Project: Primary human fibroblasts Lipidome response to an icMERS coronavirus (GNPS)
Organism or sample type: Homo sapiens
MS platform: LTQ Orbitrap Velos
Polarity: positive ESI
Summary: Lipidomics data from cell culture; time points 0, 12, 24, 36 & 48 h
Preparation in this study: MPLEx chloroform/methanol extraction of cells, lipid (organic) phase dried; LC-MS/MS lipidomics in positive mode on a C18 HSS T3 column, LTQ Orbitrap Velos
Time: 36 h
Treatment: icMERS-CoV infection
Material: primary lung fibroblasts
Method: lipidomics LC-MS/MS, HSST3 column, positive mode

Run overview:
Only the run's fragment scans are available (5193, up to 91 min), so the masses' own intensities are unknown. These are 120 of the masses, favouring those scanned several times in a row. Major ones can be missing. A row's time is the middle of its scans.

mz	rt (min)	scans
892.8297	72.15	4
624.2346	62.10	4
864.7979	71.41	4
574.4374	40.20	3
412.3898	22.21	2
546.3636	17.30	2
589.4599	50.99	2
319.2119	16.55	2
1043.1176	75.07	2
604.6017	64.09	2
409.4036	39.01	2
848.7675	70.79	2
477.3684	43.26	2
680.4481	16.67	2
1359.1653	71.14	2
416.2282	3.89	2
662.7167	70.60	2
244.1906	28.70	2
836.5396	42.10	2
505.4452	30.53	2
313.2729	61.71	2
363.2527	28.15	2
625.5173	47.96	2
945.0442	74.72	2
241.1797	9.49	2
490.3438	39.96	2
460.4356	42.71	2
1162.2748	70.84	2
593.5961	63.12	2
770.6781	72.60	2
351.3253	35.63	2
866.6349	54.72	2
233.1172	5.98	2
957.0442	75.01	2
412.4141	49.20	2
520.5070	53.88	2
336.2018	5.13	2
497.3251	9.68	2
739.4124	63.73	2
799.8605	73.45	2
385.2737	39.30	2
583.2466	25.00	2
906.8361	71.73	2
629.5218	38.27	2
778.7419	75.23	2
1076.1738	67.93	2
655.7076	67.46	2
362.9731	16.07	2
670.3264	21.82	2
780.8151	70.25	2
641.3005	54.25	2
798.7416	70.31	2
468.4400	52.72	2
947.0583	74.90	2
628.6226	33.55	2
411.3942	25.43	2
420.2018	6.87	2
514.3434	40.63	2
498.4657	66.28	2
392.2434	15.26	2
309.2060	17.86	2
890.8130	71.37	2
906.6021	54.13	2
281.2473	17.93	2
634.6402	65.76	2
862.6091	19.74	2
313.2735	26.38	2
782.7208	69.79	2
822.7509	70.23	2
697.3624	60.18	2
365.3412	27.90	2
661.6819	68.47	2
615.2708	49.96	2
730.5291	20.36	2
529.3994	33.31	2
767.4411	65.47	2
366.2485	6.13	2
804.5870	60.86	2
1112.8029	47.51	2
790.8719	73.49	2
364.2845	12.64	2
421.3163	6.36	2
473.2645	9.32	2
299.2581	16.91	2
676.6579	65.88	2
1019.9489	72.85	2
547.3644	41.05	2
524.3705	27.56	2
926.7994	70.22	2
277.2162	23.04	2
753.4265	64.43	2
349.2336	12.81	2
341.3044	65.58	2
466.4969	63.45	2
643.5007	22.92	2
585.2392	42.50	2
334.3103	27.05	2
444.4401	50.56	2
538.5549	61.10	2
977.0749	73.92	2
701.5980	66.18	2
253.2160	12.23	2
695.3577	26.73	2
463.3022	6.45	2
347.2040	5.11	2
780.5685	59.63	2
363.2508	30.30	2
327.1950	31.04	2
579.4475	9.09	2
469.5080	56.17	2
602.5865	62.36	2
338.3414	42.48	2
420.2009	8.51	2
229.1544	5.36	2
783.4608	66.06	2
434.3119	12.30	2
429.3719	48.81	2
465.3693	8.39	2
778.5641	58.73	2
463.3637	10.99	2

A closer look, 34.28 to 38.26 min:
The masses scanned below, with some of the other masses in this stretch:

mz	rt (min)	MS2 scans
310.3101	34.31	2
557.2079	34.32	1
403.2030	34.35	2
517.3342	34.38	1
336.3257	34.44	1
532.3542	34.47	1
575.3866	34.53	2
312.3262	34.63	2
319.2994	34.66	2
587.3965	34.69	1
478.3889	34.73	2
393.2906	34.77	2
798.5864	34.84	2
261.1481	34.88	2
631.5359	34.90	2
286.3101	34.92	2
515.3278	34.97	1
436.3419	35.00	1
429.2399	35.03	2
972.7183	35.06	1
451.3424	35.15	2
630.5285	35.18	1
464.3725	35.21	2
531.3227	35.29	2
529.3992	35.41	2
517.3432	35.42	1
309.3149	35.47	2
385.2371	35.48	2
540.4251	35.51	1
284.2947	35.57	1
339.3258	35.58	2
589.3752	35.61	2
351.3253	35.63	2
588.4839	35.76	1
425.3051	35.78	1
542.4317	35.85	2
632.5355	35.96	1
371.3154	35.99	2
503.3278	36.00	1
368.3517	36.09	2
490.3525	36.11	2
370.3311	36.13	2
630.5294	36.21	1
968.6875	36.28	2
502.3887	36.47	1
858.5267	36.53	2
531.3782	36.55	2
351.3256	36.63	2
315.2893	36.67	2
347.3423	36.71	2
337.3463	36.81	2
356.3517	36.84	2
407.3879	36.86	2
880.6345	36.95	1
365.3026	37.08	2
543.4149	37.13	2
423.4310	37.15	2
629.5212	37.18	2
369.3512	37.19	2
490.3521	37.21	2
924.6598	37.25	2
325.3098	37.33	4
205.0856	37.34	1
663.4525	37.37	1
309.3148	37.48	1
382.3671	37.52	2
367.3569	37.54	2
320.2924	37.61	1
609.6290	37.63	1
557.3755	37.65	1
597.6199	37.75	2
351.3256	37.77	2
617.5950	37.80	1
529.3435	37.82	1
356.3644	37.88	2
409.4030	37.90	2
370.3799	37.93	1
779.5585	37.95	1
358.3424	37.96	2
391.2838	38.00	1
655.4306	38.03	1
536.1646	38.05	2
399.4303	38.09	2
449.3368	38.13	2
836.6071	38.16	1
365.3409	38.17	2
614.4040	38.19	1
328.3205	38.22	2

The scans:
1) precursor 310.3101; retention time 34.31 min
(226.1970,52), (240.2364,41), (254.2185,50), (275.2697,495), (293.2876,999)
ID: Tentative composition C20H40NO+.

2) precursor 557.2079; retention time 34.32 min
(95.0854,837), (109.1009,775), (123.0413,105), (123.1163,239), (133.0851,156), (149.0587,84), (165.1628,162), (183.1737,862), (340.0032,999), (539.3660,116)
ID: By mass alone: 123.1163 C9H15+, 109.1009 C8H13+, 95.0854 C7H11+.

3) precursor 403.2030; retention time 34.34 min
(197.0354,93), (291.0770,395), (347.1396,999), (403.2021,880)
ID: Tentative composition C23H32O4P+. (p = 0.60).
Fragment ions: m/z 197.0354 C9H10O3P+ | m/z 291.0770 C15H16O4P+ | m/z 347.1396 C19H24O4P+ | m/z 403.2021 C23H32O4P+ precursor
Ranked candidates for C23H31O4P [M+H]+: Cc1cc2c(c(C(C)(C)C)c1)OP(=O)(O)Oc1c(cc(C)cc1C(C)(C)C)C2 (0.16) | something else (0.84)

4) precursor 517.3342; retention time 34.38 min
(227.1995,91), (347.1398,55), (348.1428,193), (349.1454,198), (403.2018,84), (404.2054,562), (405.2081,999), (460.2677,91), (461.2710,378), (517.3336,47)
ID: Precursor loses C4H8 to 461.2710. Tentative formulas, best first: C27H49O9+ 0.26.

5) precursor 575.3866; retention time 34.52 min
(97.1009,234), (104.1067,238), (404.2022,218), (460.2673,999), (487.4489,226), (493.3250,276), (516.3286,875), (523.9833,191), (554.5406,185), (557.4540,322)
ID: By mass alone: 104.1067 C5H14NO+, 97.1009 C7H13+. Often a marker: 104.1067 (choline); isomers are possible.

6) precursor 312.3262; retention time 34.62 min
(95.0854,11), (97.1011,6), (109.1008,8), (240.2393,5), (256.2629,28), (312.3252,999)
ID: Likely formula C20H41NO ([M+H]+, ion C20H42NO+). (p = 0.77).
Fragment ions: m/z 95.0854 C7H11+ | m/z 97.1011 C7H13+ | m/z 109.1008 C8H13+ | m/z 256.2629 C16H34NO+ | m/z 312.3252 C20H42NO+ precursor

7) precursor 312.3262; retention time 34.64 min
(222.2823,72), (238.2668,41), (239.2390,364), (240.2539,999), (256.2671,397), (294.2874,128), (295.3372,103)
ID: Tentative composition C20H42NO+.

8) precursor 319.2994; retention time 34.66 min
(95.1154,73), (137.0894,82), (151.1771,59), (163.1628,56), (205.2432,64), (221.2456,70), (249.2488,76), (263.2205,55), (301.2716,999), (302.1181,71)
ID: Composition C22H39O+; not identified further. This scan alone may not settle the call. Some main peaks are unassigned, so the spectrum may be mixed.

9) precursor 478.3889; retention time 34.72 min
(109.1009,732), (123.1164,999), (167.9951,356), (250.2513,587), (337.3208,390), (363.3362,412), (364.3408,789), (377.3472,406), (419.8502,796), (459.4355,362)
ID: Tentative composition C29H52NO4+.

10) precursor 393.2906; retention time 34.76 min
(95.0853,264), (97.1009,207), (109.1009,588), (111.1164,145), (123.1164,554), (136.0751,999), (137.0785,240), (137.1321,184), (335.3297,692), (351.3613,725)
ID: By mass alone: 137.1321 C10H17+, 123.1164 C9H15+, 111.1164 C8H15+, 109.1009 C8H13+, 97.1009 C7H13+, 95.0853 C7H11+.

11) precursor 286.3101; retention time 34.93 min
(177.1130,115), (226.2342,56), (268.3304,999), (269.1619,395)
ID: Tentative composition C18H40NO+.

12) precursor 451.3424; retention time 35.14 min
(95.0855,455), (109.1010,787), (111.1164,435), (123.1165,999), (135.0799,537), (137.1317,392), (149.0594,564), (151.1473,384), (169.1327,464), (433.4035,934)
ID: By mass alone: 151.1473 C11H19+, 123.1165 C9H15+, 111.1164 C8H15+, 109.1010 C8H13+, 95.0855 C7H11+.

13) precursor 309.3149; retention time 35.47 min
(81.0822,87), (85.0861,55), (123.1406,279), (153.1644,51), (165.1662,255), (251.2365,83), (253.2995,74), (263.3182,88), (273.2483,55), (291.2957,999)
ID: Composition C21H41O+; not identified further. This scan alone may not settle the call.

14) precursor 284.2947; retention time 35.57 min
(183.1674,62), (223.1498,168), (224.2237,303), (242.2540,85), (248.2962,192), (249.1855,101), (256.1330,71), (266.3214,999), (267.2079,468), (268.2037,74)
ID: Composition C18H38NO+; not identified further.

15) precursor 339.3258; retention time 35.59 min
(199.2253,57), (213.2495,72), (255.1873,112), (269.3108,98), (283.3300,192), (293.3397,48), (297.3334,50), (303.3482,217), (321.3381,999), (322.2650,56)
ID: Composition C22H43O2+; not identified further. This scan alone may not settle the call. Some main peaks are unassigned, so the spectrum may be mixed.

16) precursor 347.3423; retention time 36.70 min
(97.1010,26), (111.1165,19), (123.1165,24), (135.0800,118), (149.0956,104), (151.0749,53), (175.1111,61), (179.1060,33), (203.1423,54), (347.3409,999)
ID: By mass alone: 123.1165 C9H15+, 111.1165 C8H15+, 97.1010 C7H13+.

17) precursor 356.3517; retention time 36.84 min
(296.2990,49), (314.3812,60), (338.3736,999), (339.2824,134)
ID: Composition C22H46NO2+; not identified further. Some main peaks are unassigned, so the spectrum may be mixed.

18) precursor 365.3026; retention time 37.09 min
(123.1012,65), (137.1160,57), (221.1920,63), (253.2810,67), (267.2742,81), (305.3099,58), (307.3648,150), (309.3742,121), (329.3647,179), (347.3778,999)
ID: Tentative composition C23H41O3+. This scan alone may not settle the call.

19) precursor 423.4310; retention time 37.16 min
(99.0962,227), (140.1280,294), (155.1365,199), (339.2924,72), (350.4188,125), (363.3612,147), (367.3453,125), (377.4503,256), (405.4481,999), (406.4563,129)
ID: Tentative composition C27H55N2O+. This scan alone may not settle the call. Some main peaks are unassigned, so the spectrum may be mixed.

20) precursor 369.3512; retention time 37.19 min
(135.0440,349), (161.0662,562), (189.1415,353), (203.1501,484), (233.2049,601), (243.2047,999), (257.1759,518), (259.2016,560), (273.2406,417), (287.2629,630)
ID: Composition C27H45+; not identified further. This scan alone may not settle the call. Some main peaks are unassigned, so the spectrum may be mixed.

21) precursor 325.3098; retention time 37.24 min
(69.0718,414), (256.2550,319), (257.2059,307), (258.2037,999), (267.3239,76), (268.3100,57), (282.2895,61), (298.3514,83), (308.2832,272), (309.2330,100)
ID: Tentative composition C21H41O2+. This scan alone may not settle the call. Some main peaks are unassigned, so the spectrum may be mixed.

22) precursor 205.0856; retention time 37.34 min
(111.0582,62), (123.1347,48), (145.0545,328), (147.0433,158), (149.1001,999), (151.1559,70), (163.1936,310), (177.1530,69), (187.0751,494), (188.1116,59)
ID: Tentative composition C12H13O3+. Some main peaks are unassigned, so the spectrum may be mixed.

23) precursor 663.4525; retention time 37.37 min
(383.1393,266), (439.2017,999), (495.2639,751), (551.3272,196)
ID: Likely Tris(2,4-di-tert-butylphenyl)phosphate, CC(C)(C)c1ccc(OP(=O)(Oc2ccc(C(C)(C)C)cc2C(C)(C)C)Oc2ccc(C(C)(C)C)cc2C(C)(C)C)c(C(C)(C)C)c1 or a close isomer (C42H63O4P, [M+H]+). (p = 0.83). Likely class: Organic phosphoric acids and derivatives.
Fragment ions: m/z 383.1393 C22H24O4P+ | m/z 439.2017 C26H32O4P+ | m/z 495.2639 C30H40O4P+ | m/z 551.3272 C34H48O4P+
Ranked candidates for C42H63O4P [M+H]+: Tris(2,4-di-tert-butylphenyl)phosphate, CC(C)(C)c1ccc(OP(=O)(Oc2ccc(C(C)(C)C)cc2C(C)(C)C)Oc2ccc(C(C)(C)C)cc2C(C)(C)C)c(C(C)(C)C)c1 (0.43) | tris(3,5-ditert-butylphenyl) phosphate, CC(C)(C)c1cc(OP(=O)(Oc2cc(C(C)(C)C)cc(C(C)(C)C)c2)Oc2cc(C(C)(C)C)cc(C(C)(C)C)c2)cc(C(C)(C)C)c1 (0.03) | something else (0.54)

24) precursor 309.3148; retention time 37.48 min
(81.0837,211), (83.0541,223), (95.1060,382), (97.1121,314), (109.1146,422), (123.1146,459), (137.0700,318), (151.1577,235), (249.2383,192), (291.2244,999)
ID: Composition C21H41O+; not identified further. This scan alone may not settle the call.

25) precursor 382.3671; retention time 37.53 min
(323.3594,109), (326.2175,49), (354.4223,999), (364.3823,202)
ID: Composition C24H48NO2+; not identified further. This scan alone may not settle the call. Some main peaks are unassigned, so the spectrum may be mixed.

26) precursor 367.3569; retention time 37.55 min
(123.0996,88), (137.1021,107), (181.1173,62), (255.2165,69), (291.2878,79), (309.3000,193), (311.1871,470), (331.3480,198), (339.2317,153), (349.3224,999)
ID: Tentative composition C24H47O2+. Some main peaks are unassigned, so the spectrum may be mixed.

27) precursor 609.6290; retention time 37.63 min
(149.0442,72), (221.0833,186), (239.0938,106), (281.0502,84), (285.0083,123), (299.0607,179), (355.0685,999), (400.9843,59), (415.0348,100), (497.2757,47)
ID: Likely siloxane background ion. (p = 0.95)

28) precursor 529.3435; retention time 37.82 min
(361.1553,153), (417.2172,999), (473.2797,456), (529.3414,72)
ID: Tentative composition C32H50O4P+. (p = 0.52).
Fragment ions: m/z 361.1553 C20H26O4P+ | m/z 417.2172 C24H34O4P+ | m/z 473.2797 C28H42O4P+ | m/z 529.3414 C32H50O4P+ precursor

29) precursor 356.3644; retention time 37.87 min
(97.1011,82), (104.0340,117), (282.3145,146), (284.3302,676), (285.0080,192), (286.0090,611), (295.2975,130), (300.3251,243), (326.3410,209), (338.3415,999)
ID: By mass alone: 104.0340 C3H6NO3+, 97.1011 C7H13+.

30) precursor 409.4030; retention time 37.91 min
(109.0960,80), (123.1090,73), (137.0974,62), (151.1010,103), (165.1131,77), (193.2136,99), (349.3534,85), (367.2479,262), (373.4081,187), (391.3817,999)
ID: Composition C27H53O2+; not identified further. This scan alone may not settle the call. Some main peaks are unassigned, so the spectrum may be mixed.

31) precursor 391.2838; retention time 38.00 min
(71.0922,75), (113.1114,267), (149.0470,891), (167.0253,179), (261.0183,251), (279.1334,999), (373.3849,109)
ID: Tentative composition C24H39O4+. This scan alone may not settle the call. Some main peaks are unassigned, so the spectrum may be mixed.

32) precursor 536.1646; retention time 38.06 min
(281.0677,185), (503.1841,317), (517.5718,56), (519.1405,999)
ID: Likely siloxane background ion. This scan alone may not settle the call. (p = 0.93)

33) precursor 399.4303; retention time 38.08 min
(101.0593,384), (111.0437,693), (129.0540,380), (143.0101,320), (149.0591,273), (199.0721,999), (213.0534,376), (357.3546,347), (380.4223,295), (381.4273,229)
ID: No annotation.

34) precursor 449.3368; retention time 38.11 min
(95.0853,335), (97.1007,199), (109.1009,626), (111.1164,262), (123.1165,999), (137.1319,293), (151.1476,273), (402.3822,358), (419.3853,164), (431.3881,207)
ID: By mass alone: 151.1476 C11H19+, 137.1319 C10H17+, 123.1165 C9H15+, 111.1164 C8H15+, 109.1009 C8H13+, 97.1007 C7H13+, 95.0853 C7H11+.

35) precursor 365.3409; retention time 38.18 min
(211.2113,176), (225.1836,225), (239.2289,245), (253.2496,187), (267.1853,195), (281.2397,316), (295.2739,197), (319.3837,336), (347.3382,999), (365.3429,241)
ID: Composition C24H45O2+; not identified further. This scan alone may not settle the call. Some main peaks are unassigned, so the spectrum may be mixed.

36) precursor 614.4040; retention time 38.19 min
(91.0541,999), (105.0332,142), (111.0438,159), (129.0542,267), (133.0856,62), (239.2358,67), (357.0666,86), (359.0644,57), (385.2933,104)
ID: Likely formula C36H52O7 ([M+NH4]+, ion C36H56NO7+). (p = 0.85).
Fragment ions: m/z 91.0541 C7H7+ | m/z 105.0332 C7H5O+ | m/z 111.0438 C6H7O2+ | m/z 129.0542 C6H9O3+ | m/z 239.2358 C16H31O+ | m/z 385.2933 C22H41O5+
Ranked candidates for C36H52O7 [M+NH4]+: CCCCCCCCCCCCCCCC(=O)OCC(O)C1OC(c2ccccc2)OC2COC(c3ccccc3)OC21 (0.18) | CC(C)CCCCCCCCCCCCC(=O)OCC(O)C1OC(c2ccccc2)OC2COC(c3ccccc3)OC21 (0.10) | something else (0.72)

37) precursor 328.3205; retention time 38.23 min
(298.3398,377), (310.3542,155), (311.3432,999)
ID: Tentative composition C20H42NO2+. This scan alone may not settle the call.

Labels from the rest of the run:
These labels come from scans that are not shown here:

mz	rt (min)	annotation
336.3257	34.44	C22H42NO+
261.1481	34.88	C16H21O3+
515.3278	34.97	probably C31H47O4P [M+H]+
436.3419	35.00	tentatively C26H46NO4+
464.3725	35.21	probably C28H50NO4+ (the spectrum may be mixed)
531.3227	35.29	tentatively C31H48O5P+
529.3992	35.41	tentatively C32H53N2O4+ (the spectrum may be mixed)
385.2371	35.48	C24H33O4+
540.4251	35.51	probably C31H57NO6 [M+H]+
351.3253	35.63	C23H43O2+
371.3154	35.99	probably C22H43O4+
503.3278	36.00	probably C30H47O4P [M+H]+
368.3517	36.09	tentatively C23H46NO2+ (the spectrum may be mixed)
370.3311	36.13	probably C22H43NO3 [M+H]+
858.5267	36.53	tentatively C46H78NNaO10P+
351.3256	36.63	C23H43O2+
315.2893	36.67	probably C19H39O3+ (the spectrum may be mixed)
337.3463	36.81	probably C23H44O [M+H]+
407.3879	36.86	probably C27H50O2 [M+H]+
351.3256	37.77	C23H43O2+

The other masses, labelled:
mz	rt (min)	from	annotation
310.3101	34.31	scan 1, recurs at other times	tentatively C20H40NO+ (perhaps background, or a peak's tail)
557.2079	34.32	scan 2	unlabelled
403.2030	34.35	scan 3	tentatively C23H32O4P+
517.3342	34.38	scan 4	unlabelled
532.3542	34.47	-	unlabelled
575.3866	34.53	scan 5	unlabelled
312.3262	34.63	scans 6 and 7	probably C20H41NO [M+H]+
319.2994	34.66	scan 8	probably C22H39O+ (the spectrum may be mixed)
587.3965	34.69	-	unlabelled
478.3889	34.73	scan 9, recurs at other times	tentatively C29H52NO4+ (perhaps background, or a peak's tail)
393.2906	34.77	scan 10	unlabelled
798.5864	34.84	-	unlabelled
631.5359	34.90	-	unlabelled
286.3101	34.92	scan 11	tentatively C18H40NO+
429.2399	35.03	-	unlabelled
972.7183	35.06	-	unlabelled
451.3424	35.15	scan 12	unlabelled
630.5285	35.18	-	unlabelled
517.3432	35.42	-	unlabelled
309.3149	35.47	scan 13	probably C21H41O+
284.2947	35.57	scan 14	probably C18H38NO+
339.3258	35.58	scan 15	probably C22H43O2+ (the spectrum may be mixed)
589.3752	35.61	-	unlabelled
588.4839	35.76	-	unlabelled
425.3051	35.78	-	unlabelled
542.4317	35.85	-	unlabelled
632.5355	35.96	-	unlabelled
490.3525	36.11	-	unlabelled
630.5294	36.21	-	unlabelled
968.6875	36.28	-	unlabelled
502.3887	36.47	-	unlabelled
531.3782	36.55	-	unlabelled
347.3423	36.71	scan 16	unlabelled
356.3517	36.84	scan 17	probably C22H46NO2+ (the spectrum may be mixed)
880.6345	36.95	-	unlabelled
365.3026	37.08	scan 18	tentatively C23H41O3+
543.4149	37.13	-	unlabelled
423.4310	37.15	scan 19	tentatively C27H55N2O+ (the spectrum may be mixed)
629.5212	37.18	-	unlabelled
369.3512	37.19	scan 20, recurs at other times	probably C27H45+ (the spectrum may be mixed) (perhaps background, or a peak's tail)
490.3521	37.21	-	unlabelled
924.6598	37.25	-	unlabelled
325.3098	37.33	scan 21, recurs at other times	tentatively C21H41O2+ (the spectrum may be mixed) (perhaps background, or a peak's tail)
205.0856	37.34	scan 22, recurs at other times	tentatively C12H13O3+ (the spectrum may be mixed) (perhaps background, or a peak's tail)
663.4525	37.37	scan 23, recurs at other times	likely Tris(2,4-di-tert-butylphenyl)phosphate or an isomer, C42H63O4P [M+H]+, usually a lab contaminant (perhaps background, or a peak's tail)
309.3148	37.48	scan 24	probably C21H41O+
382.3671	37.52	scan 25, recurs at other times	probably C24H48NO2+ (the spectrum may be mixed) (perhaps background, or a peak's tail)
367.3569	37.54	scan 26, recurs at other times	tentatively C24H47O2+ (the spectrum may be mixed) (perhaps background, or a peak's tail)
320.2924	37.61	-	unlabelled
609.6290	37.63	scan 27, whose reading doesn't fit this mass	unlabelled
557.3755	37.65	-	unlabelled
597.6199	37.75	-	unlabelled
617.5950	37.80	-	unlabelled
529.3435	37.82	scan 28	tentatively C32H50O4P+
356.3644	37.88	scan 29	unlabelled
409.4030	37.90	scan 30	probably C27H53O2+ (the spectrum may be mixed)
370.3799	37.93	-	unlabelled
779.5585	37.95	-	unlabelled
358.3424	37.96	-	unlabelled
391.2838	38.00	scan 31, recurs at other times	tentatively C24H39O4+ (the spectrum may be mixed) (perhaps background, or a peak's tail)
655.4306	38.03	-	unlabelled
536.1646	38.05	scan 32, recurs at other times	probably a siloxane background ion (perhaps background, or a peak's tail)
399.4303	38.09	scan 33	unlabelled
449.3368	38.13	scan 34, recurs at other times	unlabelled (perhaps background, or a peak's tail)
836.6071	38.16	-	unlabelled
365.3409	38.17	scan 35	probably C24H45O2+ (the spectrum may be mixed)
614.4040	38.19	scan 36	probably C36H52O7 [M+NH4]+
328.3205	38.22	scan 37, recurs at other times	tentatively C20H42NO2+ (perhaps background, or a peak's tail)